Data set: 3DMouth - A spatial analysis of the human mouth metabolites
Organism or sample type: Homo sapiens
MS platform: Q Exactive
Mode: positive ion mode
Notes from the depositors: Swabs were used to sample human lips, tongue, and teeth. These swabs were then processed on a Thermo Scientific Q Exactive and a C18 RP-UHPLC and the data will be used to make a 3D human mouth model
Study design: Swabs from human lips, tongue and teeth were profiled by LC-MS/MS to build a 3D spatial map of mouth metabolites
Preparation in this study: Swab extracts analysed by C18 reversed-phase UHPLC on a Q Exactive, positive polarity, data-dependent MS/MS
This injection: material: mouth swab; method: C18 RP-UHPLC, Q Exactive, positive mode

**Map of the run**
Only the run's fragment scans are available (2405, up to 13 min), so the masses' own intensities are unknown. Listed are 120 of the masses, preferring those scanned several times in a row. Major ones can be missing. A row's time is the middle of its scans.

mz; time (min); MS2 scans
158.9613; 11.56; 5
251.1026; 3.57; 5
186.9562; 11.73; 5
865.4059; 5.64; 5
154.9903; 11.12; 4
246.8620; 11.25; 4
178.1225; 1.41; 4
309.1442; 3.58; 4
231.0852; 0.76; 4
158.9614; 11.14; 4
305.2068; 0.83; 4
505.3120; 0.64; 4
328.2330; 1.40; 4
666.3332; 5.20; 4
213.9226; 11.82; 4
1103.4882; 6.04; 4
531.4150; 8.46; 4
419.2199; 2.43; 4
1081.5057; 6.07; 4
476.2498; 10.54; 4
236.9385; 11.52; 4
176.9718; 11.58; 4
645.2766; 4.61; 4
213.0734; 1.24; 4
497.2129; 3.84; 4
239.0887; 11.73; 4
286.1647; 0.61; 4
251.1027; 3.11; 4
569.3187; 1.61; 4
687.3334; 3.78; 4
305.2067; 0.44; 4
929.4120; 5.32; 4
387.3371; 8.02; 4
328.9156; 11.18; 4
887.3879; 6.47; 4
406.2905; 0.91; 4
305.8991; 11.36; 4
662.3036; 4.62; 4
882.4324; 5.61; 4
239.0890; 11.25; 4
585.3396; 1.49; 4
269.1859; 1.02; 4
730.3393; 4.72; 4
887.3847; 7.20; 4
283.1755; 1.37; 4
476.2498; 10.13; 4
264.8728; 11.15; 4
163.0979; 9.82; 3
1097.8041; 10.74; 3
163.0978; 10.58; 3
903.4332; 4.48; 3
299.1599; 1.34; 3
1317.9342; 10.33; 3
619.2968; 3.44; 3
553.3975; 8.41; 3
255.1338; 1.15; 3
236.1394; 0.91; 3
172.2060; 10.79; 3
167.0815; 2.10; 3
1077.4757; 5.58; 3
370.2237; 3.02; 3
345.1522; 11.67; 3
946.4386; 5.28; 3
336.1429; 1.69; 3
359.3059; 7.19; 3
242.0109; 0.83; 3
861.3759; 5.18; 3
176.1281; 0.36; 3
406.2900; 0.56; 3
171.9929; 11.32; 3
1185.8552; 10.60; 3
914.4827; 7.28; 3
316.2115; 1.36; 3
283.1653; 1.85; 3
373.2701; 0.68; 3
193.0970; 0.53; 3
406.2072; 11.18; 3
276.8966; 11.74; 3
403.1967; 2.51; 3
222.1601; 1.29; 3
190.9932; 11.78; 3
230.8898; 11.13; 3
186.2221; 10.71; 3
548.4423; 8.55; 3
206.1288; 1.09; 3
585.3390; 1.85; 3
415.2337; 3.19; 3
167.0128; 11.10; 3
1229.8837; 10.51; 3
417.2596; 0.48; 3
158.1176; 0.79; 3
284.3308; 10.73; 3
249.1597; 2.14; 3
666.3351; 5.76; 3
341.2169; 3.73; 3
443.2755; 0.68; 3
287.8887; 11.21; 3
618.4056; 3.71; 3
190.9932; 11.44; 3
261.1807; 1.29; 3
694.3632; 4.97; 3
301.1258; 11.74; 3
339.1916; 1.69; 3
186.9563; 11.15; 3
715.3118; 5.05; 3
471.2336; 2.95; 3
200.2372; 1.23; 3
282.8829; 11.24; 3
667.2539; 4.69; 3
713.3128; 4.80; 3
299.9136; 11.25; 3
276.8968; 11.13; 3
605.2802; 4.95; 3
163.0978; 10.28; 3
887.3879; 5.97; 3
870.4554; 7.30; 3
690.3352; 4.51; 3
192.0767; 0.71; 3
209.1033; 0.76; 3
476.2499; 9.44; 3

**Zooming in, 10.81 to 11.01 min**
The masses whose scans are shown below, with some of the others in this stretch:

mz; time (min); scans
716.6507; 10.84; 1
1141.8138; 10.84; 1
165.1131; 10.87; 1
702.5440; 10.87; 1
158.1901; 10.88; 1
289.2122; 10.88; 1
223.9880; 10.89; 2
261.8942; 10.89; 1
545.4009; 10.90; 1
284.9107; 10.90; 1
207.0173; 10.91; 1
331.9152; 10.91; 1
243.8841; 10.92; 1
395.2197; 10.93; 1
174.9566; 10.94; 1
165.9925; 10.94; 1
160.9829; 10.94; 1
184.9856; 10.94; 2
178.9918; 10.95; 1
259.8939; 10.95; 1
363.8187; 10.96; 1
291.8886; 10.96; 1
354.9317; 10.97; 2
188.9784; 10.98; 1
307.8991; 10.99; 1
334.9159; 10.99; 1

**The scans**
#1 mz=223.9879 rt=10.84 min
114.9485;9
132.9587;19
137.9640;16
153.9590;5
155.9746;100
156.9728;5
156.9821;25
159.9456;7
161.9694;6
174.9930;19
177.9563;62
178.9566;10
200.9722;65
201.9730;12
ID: Reads as inorganic or metal-containing ion. Estimated probability 0.80.

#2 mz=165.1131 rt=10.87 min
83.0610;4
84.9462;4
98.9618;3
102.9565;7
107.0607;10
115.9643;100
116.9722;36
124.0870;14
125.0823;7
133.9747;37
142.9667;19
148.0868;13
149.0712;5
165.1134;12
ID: Ion formula C8H13N4+; adduct and structure open. A better scan would help confirm this. Some main peaks are unassigned, so the spectrum may be mixed.

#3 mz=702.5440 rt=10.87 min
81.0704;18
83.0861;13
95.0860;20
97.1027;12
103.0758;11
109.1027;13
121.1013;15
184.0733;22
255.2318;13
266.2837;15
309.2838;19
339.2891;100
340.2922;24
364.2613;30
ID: Ion formula C39H77NO7P+; adduct and structure open. Estimated probability 1.00. Likely class: Glycerophospholipids.
Annotated peaks: 81.0704 C6H9+ | 83.0861 C6H11+ | 95.0860 C7H11+ | 97.1027 C7H13+ | 103.0758 C5H11O2+ | 109.1027 C8H13+ | 121.1013 C9H13+ | 184.0733 C5H15NO4P+ | 255.2318 C16H31O2+ | 266.2837 C18H36N+ | 339.2891 C21H39O3+

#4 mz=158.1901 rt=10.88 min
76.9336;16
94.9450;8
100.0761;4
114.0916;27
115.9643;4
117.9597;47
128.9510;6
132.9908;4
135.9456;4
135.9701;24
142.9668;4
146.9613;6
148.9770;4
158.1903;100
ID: Reads as inorganic or metal-containing ion. Estimated probability 0.80.

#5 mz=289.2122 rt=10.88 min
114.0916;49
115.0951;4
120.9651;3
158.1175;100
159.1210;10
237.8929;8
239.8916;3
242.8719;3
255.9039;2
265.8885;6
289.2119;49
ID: Tentative composition C14H29N2O4+. Estimated probability 0.58.
Annotated peaks: 114.0916 C6H12NO+ | 158.1175 C8H16NO2+ | 289.2119 C14H29N2O4+ (precursor)

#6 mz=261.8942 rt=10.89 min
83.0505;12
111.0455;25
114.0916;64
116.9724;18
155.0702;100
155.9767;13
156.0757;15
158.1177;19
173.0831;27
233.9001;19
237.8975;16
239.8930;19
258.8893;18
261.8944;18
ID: Reads as inorganic or metal-containing ion. A better scan would help confirm this. Estimated probability 0.78.

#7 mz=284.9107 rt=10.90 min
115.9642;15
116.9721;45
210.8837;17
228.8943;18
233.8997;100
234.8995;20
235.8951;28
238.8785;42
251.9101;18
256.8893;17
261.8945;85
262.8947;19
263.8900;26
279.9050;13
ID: Reads as inorganic or metal-containing ion. Estimated probability 0.80.

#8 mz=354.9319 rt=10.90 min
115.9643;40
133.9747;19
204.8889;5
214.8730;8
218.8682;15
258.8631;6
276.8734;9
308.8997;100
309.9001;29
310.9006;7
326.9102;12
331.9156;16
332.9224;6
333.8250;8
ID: Reads as inorganic or metal-containing ion. Estimated probability 0.80.

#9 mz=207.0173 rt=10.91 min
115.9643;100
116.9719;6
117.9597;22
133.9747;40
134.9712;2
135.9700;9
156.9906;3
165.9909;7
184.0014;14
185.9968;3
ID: Reads as inorganic or metal-containing ion. Estimated probability 0.80.

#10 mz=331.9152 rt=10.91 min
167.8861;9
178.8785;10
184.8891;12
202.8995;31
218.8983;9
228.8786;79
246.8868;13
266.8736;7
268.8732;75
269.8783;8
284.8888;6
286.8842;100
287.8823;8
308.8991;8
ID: Reads as inorganic or metal-containing ion. Estimated probability 0.80.

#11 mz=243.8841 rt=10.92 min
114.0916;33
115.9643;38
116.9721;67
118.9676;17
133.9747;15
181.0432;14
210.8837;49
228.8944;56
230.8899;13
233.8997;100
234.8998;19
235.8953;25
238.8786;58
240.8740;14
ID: Reads as inorganic or metal-containing ion. Estimated probability 0.80.

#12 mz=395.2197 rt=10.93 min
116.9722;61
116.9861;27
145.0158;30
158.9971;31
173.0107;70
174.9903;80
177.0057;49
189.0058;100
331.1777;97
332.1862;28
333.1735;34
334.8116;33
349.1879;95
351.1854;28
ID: No confident formula. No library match.

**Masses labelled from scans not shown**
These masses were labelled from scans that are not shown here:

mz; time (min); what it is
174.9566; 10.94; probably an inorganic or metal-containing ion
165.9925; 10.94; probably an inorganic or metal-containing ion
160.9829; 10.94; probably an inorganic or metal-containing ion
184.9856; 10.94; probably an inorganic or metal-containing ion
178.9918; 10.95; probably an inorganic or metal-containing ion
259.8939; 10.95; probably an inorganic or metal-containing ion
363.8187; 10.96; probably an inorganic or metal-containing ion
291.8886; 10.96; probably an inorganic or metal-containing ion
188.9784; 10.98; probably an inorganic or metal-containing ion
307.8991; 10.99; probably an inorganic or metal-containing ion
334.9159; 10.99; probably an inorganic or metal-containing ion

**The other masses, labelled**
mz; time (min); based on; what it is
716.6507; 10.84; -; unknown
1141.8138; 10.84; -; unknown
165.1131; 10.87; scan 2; probably C8H13N4+ (the spectrum may be mixed)
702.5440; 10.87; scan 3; C39H77NO7P+
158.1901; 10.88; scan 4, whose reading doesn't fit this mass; unknown
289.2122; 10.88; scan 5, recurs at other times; tentatively C14H29N2O4+ (perhaps background, or a peak's tail)
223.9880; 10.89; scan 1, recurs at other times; probably an inorganic or metal-containing ion (perhaps background, or a peak's tail)
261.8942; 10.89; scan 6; probably an inorganic or metal-containing ion
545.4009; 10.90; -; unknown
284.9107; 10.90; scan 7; probably an inorganic or metal-containing ion
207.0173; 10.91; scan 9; probably an inorganic or metal-containing ion
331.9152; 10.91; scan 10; probably an inorganic or metal-containing ion
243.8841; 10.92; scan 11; probably an inorganic or metal-containing ion
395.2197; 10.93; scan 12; unknown
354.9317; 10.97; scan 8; probably an inorganic or metal-containing ion